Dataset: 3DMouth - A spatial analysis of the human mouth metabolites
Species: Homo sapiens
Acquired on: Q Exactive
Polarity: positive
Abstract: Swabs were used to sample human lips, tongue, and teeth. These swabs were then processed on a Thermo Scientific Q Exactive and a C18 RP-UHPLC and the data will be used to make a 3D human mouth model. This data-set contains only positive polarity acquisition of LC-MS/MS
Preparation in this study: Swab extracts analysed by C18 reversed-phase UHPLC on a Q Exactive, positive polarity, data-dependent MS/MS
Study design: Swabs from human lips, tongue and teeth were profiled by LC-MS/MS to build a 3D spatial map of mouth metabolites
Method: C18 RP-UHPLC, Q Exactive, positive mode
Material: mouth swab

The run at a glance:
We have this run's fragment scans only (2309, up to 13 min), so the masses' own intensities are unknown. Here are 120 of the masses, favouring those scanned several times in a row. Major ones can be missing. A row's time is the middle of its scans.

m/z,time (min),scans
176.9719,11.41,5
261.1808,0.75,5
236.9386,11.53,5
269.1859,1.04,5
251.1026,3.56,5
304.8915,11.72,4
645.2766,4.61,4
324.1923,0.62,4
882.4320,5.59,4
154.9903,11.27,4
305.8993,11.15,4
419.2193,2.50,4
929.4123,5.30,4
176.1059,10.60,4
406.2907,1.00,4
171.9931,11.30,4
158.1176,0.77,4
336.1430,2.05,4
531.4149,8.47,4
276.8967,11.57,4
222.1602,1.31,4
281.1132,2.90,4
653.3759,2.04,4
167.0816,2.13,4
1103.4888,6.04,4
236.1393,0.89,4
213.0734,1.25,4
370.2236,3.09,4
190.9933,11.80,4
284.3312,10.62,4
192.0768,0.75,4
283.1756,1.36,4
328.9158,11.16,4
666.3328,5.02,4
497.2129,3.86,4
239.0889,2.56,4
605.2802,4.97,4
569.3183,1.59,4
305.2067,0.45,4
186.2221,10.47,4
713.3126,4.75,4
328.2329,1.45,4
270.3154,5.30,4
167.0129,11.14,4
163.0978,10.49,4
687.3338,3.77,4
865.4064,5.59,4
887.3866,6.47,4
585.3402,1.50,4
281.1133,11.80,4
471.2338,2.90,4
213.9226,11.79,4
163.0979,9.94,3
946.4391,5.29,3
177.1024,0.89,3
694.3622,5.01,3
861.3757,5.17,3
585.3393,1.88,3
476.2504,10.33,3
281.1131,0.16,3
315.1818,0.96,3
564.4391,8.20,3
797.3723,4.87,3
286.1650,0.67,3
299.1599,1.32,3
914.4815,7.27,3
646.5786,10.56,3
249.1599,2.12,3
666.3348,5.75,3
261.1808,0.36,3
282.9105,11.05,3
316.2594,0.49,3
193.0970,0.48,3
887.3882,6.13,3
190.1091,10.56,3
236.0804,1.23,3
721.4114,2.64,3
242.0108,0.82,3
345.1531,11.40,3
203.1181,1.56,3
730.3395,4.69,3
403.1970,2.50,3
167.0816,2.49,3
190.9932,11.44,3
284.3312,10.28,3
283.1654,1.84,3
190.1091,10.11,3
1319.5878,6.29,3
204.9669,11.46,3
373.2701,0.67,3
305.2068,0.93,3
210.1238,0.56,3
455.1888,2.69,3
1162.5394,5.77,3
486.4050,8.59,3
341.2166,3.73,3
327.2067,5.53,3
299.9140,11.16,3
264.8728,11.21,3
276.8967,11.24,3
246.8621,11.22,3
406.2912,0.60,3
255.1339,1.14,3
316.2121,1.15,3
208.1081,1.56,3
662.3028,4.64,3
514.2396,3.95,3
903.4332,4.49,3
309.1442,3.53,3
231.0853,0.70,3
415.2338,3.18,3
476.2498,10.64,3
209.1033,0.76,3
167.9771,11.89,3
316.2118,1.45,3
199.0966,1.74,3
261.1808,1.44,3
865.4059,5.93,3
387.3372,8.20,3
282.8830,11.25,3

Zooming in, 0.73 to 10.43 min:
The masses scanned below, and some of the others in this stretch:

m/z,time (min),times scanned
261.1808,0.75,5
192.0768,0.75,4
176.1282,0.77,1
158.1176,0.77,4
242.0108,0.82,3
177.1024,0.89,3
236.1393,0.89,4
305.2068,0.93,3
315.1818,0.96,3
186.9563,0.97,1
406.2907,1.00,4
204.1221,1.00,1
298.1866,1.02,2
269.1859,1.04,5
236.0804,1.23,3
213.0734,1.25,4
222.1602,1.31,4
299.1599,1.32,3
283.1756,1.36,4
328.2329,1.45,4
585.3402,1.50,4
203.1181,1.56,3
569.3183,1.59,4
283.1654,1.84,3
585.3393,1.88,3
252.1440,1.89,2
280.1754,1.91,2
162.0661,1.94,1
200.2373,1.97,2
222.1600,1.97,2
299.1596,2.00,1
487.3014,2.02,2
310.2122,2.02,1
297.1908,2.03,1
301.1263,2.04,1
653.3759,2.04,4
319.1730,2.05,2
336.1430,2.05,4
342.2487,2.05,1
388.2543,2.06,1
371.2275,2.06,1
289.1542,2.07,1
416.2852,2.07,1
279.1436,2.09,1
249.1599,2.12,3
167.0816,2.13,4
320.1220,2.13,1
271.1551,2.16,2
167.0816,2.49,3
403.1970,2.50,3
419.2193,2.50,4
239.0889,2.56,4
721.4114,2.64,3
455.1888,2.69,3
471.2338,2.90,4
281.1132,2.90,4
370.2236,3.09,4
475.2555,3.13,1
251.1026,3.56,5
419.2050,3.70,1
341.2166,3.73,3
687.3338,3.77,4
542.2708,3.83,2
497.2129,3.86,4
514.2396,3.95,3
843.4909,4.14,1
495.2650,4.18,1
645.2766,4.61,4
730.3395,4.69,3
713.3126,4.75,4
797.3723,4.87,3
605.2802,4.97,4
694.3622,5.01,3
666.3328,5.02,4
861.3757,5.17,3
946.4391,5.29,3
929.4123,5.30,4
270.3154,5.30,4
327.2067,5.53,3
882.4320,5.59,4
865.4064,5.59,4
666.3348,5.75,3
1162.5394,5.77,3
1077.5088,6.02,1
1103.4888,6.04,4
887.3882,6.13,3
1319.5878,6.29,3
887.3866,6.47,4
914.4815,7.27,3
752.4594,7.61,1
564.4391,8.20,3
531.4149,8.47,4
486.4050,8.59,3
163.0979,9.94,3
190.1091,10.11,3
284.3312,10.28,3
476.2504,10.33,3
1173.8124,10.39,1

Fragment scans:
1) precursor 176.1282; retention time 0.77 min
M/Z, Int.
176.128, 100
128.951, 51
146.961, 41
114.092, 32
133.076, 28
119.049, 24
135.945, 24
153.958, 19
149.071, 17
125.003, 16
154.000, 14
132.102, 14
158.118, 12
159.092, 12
Ion formula C8H18NO3+; adduct and structure open. A better scan would help confirm this. Some main peaks are unassigned, so the spectrum may be mixed.

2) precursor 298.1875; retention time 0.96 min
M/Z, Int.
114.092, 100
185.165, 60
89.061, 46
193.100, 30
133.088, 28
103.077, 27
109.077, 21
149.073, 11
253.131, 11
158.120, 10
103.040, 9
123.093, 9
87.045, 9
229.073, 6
Ion formula C12H28NO7+; adduct and structure open. A better scan would help confirm this.
Assigned peaks:
- 87.045 C4H7O2+
- 89.061 C4H9O2+
- 103.040 C4H7O3+
- 103.077 C5H11O2+
- 133.088 C6H13O3+
- 253.131 C10H21O7+ (C2H7N lost)

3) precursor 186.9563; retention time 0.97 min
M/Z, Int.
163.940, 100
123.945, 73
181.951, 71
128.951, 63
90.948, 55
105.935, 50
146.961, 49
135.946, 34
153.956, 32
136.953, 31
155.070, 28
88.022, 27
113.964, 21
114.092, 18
Likely inorganic or metal-containing ion.

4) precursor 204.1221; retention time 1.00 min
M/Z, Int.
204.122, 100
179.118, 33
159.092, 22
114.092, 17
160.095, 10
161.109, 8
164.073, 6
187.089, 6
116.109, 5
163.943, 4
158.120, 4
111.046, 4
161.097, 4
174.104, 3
Best ion formula, uncertain: C12H15N2O+. The selected precursor is its M+1 isotope peak.

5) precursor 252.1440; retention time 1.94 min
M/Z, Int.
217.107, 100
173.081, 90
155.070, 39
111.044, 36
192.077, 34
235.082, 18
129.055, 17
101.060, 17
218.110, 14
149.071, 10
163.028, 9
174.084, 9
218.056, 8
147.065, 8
[M+NH4]+ of C10H18O6; a weak lead is 6-[2-(2-hydroxyethoxy)ethoxy]-6-oxohexanoic acid, O=C(O)CCCCC(=O)OCCOCCO or something close to it.
Candidates for C10H18O6 [M+NH4]+, with the chance of each:
- 6-[2-(2-hydroxyethoxy)ethoxy]-6-oxohexanoic acid, O=C(O)CCCCC(=O)OCCOCCO 0.41
- bis(2-hydroxyethyl) hexanedioate, O=C(CCCCC(=O)OCCO)OCCO 0.22
- bis(2-hydroxyethyl) 3-methylpentanedioate, CC(CC(=O)OCCO)CC(=O)OCCO 0.04
- something else 0.33
Assigned peaks:
- 101.060 C5H9O2+
- 111.044 C6H7O2+
- 129.055 C6H9O3+
- 147.065 C6H11O4+
- 217.107 C10H17O5+ (H2O + NH3 lost)

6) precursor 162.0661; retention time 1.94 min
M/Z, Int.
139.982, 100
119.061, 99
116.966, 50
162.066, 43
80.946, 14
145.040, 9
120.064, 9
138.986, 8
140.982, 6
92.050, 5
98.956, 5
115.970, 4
Likely formula C8H7N3O ([M+H]+, ion C8H8N3O+). Some main peaks are unassigned, so the spectrum may be mixed.

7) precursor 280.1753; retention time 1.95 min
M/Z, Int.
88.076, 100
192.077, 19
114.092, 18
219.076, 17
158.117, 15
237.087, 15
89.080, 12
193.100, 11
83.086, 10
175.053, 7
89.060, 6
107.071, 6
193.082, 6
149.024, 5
Best ion formula, uncertain: C12H26NO6+. A better scan would help confirm this.
Assigned peaks:
- 83.086 C6H11+
- 89.060 C4H9O2+
- 107.071 C4H11O3+
- 158.117 C8H16NO2+

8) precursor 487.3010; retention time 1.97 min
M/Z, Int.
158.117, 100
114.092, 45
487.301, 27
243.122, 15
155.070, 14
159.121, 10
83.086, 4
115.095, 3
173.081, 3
Tentative formulas, best first: C28H43N2O3S+ 0.20; C24H43N2O8+ 0.10. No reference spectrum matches.

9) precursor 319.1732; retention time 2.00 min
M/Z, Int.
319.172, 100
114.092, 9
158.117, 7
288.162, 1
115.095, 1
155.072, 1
Ion formula C13H28NaO7+; adduct and structure open. Another ion of the same compound would help confirm this.

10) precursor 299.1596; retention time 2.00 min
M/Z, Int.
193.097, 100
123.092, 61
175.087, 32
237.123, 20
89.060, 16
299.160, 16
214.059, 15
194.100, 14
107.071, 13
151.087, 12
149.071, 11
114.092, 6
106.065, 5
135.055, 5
Best ion formula, uncertain: C14H23N2O5+.
Assigned peaks:
- 89.060 C4H9O2+
- 106.065 C7H8N+
- 107.071 C4H11O3+
- 114.092 C6H12NO+
- 123.092 C7H11N2+
- 135.055 C7H7N2O+
- 149.071 C8H9N2O+
- 151.087 C8H11N2O+
- 193.097 C10H13N2O2+
- 237.123 C12H17N2O3+ (C2H6O2 lost)
- 299.160 C14H23N2O5+ (precursor)

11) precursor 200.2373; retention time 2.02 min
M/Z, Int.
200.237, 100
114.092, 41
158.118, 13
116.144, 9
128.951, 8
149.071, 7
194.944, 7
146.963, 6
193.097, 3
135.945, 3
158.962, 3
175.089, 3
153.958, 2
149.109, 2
Best ion formula, uncertain: C13H30N+.

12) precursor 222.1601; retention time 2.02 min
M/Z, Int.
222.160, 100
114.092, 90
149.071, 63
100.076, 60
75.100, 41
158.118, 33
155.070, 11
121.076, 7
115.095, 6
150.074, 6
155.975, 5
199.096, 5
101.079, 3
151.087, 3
Likely formula C12H19N3O ([M+H]+, ion C12H20N3O+).
Candidates for C12H19N3O [M+H]+, with the chance of each:
- 3-(5-amino-2-methylphenyl)-1,1-diethylurea, CCN(CC)C(=O)Nc1cc(N)ccc1C 0.05
- 3-(3-amino-4-methylphenyl)-1,1-diethylurea, CCN(CC)C(=O)Nc1ccc(C)c(N)c1 0.05
- 3-(3-amino-2-methylphenyl)-1,1-diethylurea, CCN(CC)C(=O)Nc1cccc(N)c1C 0.04
- something else 0.86
Assigned peaks:
- 100.076 C5H10NO+
- 114.092 C6H12NO+
- 121.076 C7H9N2+
- 149.071 C8H9N2O+ (C4H11N lost)
- 222.160 C12H20N3O+ (precursor)

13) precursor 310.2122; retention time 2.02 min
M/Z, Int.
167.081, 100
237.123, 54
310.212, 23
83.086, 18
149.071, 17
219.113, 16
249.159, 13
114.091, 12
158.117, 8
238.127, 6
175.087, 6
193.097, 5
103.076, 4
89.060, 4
Low-mass fragments fit 83.086 C6H11+. Tentative formulas, best first: C16H28N3O3+ 0.09. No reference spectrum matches.

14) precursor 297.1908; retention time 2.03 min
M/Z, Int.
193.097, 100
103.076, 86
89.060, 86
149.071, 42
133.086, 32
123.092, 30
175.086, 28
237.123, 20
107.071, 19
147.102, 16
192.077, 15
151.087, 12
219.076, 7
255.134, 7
Ion formula C13H29O7+; adduct and structure open. Some main peaks are unassigned, so the spectrum may be mixed.

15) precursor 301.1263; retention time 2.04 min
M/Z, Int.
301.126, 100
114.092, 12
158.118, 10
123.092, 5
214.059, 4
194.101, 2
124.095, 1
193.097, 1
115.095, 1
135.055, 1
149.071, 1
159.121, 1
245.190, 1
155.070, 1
Likely formula C13H18N4O3 ([M+Na]+, ion C13H18N4NaO3+). Another ion of the same compound would help confirm this.
Assigned peaks:
- 114.092 C6H12NO+
- 123.092 C7H11N2+
- 135.055 C7H7N2O+
- 149.071 C8H9N2O+
- 158.118 C8H16NO2+
- 193.097 C10H13N2O2+
- 214.059 C9H9N3NaO2+ (C4H9NO lost)
- 301.126 C13H18N4NaO3+ (precursor)

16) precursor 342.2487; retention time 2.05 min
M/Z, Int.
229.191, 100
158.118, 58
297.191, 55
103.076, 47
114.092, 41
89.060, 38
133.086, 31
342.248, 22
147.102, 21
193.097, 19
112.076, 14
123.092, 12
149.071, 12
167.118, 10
Best ion formula, uncertain: C15H36NO7+. A better scan would help confirm this.
Assigned peaks:
- 89.060 C4H9O2+
- 103.076 C5H11O2+
- 133.086 C6H13O3+
- 147.102 C7H15O3+
- 158.118 C8H16NO2+
- 297.191 C13H29O7+ (C2H7N lost)
- 342.248 C15H36NO7+ (precursor)

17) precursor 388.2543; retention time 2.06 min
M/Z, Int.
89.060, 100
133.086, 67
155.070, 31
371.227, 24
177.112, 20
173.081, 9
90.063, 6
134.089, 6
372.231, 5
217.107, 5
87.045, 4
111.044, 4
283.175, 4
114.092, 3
[M+NH4]+ of C16H34O9; best candidate, uncertain: Octaethylene glycol, OCCOCCOCCOCCOCCOCCOCCOCCO.
Candidates for C16H34O9 [M+NH4]+, with the chance of each:
- Octaethylene glycol, OCCOCCOCCOCCOCCOCCOCCOCCO 0.54
- something else 0.46
Assigned peaks:
- 87.045 C4H7O2+
- 89.060 C4H9O2+
- 111.044 C6H7O2+
- 133.086 C6H13O3+
- 177.112 C8H17O4+
- 371.227 C16H35O9+ (NH3 lost)

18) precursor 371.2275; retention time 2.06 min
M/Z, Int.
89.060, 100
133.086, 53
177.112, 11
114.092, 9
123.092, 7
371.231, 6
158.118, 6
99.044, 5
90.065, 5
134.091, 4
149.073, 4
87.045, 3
Comes out with scan 17, and together they fit one molecule, C16H34O9, as [M+NH4]+ there and [M+H]+ here. C16H34O9, seen as [M+H]+; assigned to Octaethylene glycol, OCCOCCOCCOCCOCCOCCOCCOCCO.
Candidates for C16H34O9 [M+H]+, with the chance of each:
- Octaethylene glycol, OCCOCCOCCOCCOCCOCCOCCOCCO 0.90
- something else 0.10
Assigned peaks:
- 89.060 C4H9O2+ from *CCOCCO
- 99.044 C5H7O2+
- 133.086 C6H13O3+ from *CCOCCOCCO
- 177.112 C8H17O4+ from *CCOCCOCCOCCO
- 371.231 C16H35O9+ (precursor)

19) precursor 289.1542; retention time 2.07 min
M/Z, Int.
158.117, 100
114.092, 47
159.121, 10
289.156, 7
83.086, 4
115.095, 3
Best ion formula, uncertain: C14H22N2NaO3+. Another ion of the same compound would help confirm this.
Assigned peaks:
- 83.086 C6H11+
- 114.092 C6H12NO+
- 158.117 C8H16NO2+
- 289.156 C14H22N2NaO3+ (precursor)

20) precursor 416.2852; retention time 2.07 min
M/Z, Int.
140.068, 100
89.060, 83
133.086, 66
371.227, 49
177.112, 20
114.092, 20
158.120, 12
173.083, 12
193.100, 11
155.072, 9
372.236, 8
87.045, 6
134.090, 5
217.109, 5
Best ion formula, uncertain: C18H42NO9+. A better scan would help confirm this.
Assigned peaks:
- 87.045 C4H7O2+
- 89.060 C4H9O2+
- 133.086 C6H13O3+
- 177.112 C8H17O4+
- 217.109 C10H17O5+
- 371.227 C16H35O9+ (C2H7N lost)

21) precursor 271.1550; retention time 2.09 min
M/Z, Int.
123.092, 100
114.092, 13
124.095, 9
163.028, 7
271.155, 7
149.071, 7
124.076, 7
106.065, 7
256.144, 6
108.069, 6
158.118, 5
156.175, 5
Best ion formula, uncertain: C15H19N4O+.
Candidates for C15H18N4O [M+H]+, with the chance of each:
- 1,3-bis(5-amino-2-methylphenyl)urea, Cc1ccc(N)cc1NC(=O)Nc1cc(N)ccc1C 0.23
- 1,3-bis(3-amino-4-methylphenyl)urea, Cc1ccc(NC(=O)Nc2ccc(C)c(N)c2)cc1N 0.07
- something else 0.70
Assigned peaks:
- 106.065 C7H8N+
- 114.092 C6H12NO+
- 123.092 C7H11N2+
- 124.076 C7H10NO+
- 149.071 C8H9N2O+
- 271.155 C15H19N4O+ (precursor)

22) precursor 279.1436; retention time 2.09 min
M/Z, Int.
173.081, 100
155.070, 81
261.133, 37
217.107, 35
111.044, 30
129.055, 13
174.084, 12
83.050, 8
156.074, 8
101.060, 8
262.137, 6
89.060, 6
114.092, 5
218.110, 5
Comes out with scan 15, and together they fit one molecule, C13H18N4O3, as [M+Na]+ there and [M+H]+ here. Without that clue: [M+H]+ of C12H22O7; a weak lead is O=C(CCCCC(=O)OCCOCCO)OCCO or something close to it.
Candidates for C12H22O7 [M+H]+, with the chance of each:
- O=C(CCCCC(=O)OCCOCCO)OCCO 0.27
- 6-[2-[2-(2-hydroxyethoxy)ethoxy]ethoxy]-6-oxohexanoic acid, O=C(O)CCCCC(=O)OCCOCCOCCO 0.03
- something else 0.70
Assigned peaks:
- 83.050 C5H7O+
- 89.060 C4H9O2+
- 101.060 C5H9O2+
- 111.044 C6H7O2+
- 129.055 C6H9O3+
- 217.107 C10H17O5+ (C2H6O2 lost)
- 261.133 C12H21O6+ (H2O lost)

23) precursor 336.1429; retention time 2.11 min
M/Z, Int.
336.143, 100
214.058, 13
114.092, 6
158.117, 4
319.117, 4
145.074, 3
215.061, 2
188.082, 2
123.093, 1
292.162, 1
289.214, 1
Likely formula C16H19N5O2 ([M+Na]+, ion C16H19N5NaO2+).
Assigned peaks:
- 114.092 C6H12NO+
- 123.093 C7H11N2+
- 158.117 C8H16NO2+
- 188.082 C10H10N3O+
- 214.058 C9H9N3NaO2+
- 319.117 C16H16N4NaO2+ (NH3 lost)
- 336.143 C16H19N5NaO2+ (precursor)

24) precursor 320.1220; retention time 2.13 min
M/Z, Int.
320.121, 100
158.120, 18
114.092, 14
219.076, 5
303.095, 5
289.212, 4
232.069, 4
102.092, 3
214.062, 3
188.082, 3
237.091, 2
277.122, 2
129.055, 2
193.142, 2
Likely formula C13H19N3O5 ([M+Na]+, ion C13H19N3NaO5+).
Assigned peaks:
- 102.092 C5H12NO+
- 114.092 C6H12NO+
- 129.055 C6H9O3+
- 188.082 C10H10N3O+
- 214.062 C11H8N3O2+
- 232.069 C9H11N3NaO3+ (C4H8O2 lost)
- 303.095 C13H16N2NaO5+ (NH3 lost)
- 320.121 C13H19N3NaO5+ (precursor)

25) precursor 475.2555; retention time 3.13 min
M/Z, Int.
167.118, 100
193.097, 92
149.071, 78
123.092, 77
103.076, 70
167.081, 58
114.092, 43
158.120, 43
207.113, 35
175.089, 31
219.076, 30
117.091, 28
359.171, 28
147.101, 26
Low-mass fragments fit 123.092 C7H11N2+. Formula: undetermined. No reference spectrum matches.

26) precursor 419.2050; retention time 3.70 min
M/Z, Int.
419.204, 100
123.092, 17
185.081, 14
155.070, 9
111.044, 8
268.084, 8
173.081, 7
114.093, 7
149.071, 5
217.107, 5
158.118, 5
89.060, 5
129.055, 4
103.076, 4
Best ion formula, uncertain: C18H36KO8+. Another ion of the same compound would help confirm this.
Assigned peaks:
- 89.060 C4H9O2+
- 103.076 C5H11O2+
- 111.044 C6H7O2+
- 129.055 C6H9O3+
- 185.081 C9H13O4+
- 217.107 C10H17O5+
- 419.204 C18H36KO8+ (precursor)

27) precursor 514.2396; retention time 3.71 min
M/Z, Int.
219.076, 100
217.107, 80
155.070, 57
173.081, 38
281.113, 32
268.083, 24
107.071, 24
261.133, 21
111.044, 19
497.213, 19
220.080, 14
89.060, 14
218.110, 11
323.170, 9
Best ion formula, uncertain: C23H36N3O10+.
Assigned peaks:
- 89.060 C4H9O2+
- 107.071 C4H11O3+
- 111.044 C6H7O2+
- 217.107 C10H17O5+
- 219.076 C11H11N2O3+
- 261.133 C12H21O6+
- 268.083 C12H14NO6+
- 281.113 C13H17N2O5+
- 323.170 C14H27O8+
- 497.213 C23H33N2O10+ (NH3 lost)

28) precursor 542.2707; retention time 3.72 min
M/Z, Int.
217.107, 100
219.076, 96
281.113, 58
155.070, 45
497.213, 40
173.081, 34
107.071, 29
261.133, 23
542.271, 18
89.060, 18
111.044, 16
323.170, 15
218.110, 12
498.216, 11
Neutral losses: C2H7N to 497.213. Low-mass fragments fit 107.071 C4H11O3+, 89.060 C4H9O2+. Often a marker: 89.060 (polyethylene glycol unit); isomers are possible. Formula: undetermined. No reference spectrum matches.

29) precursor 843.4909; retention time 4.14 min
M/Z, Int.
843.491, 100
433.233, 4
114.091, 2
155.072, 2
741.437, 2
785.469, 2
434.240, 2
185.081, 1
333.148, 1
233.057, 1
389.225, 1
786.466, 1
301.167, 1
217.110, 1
Best ion formula, uncertain: C38H76NaO18+. Another ion of the same compound would help confirm this.
Assigned peaks:
- 185.081 C9H13O4+
- 301.167 C15H25O6+
- 843.491 C38H76NaO18+ (precursor)

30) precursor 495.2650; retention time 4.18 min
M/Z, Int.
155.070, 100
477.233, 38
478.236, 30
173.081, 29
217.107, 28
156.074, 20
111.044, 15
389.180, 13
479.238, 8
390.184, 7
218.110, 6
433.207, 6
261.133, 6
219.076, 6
Likely formula C22H36O11 ([M+NH4]+, ion C22H40NO11+). The selected precursor is its M+1 isotope peak.

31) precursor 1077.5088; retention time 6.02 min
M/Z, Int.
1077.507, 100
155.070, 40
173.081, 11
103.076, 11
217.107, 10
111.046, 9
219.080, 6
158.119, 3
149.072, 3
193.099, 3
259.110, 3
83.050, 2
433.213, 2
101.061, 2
Low-mass fragments fit 158.119 C8H16NO2+, 111.046 C6H7O2+, 101.061 C5H9O2+, 83.050 C5H7O+. Formula: undetermined. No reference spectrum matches.

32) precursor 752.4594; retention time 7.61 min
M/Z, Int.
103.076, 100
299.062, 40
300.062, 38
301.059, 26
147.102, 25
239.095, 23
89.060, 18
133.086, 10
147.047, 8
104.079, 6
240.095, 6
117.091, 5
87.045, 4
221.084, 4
Best ion formula, uncertain: C33H70NO17+. This spectrum alone may not be enough to confirm it.
Assigned peaks:
- 87.045 C4H7O2+
- 89.060 C4H9O2+
- 103.076 C5H11O2+
- 117.091 C6H13O2+
- 133.086 C6H13O3+
- 147.102 C7H15O3+
- 299.062 C9H15O11+

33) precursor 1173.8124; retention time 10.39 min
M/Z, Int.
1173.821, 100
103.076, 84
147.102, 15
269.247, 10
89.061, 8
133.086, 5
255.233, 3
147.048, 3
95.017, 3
Best ion formula, uncertain: C58H118NaO21+.
Assigned peaks:
- 89.061 C4H9O2+
- 103.076 C5H11O2+
- 133.086 C6H13O3+
- 147.102 C7H15O3+
- 269.247 C17H33O2+
- 1173.821 C58H118NaO21+ (precursor)

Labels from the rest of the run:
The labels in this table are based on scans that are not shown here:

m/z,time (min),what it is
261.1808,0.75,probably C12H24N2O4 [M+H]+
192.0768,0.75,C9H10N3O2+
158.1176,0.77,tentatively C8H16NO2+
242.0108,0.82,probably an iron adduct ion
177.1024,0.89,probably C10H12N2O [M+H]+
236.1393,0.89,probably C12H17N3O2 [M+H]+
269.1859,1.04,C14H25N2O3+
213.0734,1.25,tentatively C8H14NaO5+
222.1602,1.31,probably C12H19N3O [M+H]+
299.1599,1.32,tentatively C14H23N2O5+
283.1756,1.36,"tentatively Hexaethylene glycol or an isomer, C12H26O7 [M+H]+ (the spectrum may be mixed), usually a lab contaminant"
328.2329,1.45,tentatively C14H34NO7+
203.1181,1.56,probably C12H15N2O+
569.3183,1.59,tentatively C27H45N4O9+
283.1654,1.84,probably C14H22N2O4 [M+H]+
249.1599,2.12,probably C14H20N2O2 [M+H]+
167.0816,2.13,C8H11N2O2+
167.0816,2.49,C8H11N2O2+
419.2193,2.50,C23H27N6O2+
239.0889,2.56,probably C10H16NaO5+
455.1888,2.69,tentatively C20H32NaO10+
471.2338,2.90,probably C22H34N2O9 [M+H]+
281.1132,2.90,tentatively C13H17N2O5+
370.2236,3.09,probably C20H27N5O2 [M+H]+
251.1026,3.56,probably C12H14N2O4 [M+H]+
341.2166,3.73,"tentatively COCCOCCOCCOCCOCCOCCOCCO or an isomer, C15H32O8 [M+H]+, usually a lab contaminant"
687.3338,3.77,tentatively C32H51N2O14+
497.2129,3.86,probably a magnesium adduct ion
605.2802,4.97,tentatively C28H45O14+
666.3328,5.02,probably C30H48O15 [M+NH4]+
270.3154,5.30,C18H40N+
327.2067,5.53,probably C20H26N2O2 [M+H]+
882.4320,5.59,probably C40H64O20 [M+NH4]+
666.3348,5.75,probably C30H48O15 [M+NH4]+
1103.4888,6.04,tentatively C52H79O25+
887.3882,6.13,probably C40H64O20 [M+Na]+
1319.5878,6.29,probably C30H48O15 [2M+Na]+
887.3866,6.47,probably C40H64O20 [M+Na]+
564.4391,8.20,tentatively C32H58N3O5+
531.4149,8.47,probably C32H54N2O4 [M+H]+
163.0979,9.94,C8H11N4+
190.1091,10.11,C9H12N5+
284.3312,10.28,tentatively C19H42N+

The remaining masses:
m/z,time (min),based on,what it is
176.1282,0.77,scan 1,probably C8H18NO3+ (the spectrum may be mixed)
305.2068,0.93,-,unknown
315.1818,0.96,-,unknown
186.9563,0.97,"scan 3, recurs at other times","probably an inorganic or metal-containing ion (perhaps background, or a peak's tail)"
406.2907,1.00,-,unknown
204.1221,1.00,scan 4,perhaps an isotope peak of C12H15N2O+
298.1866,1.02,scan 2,probably C12H28NO7+
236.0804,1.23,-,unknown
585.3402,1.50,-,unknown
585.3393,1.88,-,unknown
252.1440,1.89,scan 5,"tentatively 6-[2-(2-hydroxyethoxy)ethoxy]-6-oxohexanoic acid or an isomer, C10H18O6 [M+NH4]+, usually a lab contaminant"
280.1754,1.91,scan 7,tentatively C12H26NO6+
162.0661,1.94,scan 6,probably C8H7N3O [M+H]+ (the spectrum may be mixed)
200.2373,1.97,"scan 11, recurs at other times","tentatively C13H30N+ (perhaps background, or a peak's tail)"
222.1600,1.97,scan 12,probably C12H19N3O [M+H]+
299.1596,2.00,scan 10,tentatively C14H23N2O5+
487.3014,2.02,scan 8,unknown
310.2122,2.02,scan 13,unknown
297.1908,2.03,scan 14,"probably C13H29O7+ (the spectrum may be mixed), in a PEG-type series, so probably a contaminant"
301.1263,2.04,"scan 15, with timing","probably C13H18N4O3 [M+Na]+, though it may just be [M+Na]+ of the molecule that gives 279.1436 (tentatively O=C(CCCCC(=O)OCCOCCO)OCCO or an isomer), usually a lab contaminant"
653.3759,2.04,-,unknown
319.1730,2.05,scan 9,probably C13H28NaO7+
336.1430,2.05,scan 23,probably C16H19N5O2 [M+Na]+
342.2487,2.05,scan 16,"tentatively C15H36NO7+, in a PEG-type series, so probably a contaminant"
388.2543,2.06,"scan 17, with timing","probably [M+NH4]+ of the molecule that gives 371.2275 (Octaethylene glycol), usually a lab contaminant"
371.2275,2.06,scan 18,"Octaethylene glycol, C16H34O9 [M+H]+, usually a lab contaminant"
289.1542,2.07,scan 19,tentatively C14H22N2NaO3+
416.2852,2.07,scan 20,tentatively C18H42NO9+
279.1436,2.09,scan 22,"tentatively O=C(CCCCC(=O)OCCOCCO)OCCO or an isomer, C12H22O7 [M+H]+, usually a lab contaminant"
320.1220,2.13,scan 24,probably C13H19N3O5 [M+Na]+
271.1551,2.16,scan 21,tentatively C15H19N4O+
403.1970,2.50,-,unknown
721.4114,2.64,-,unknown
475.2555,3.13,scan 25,unknown
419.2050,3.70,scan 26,tentatively C18H36KO8+
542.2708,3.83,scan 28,unknown
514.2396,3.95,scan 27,tentatively C23H36N3O10+
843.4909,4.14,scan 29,tentatively C38H76NaO18+
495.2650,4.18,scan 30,perhaps an isotope peak of C22H40NO11+
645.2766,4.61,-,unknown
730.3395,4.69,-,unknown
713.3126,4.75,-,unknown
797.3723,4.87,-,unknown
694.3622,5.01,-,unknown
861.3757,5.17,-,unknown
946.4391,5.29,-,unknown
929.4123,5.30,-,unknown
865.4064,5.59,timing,probably [M+H]+ of the molecule that gives 882.4320 (C40H64O20)
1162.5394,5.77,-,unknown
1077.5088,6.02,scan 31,unknown
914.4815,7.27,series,"probably a PEG-type polymer or detergent, in a series with steps of C2H4O"
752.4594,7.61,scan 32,tentatively C33H70NO17+
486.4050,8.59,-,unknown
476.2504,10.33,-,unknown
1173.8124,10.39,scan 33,tentatively C58H118NaO21+

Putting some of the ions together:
- At 2.06 min, 2 masses probably come from one molecule, Octaethylene glycol (C16H34O9), usually a lab contaminant: 371.2275 [M+H]+ and 388.2543 [M+NH4]+.
- At 5.59 min, 2 masses probably come from one molecule, C40H64O20: 882.4320 [M+NH4]+ and 865.4064 [M+H]+.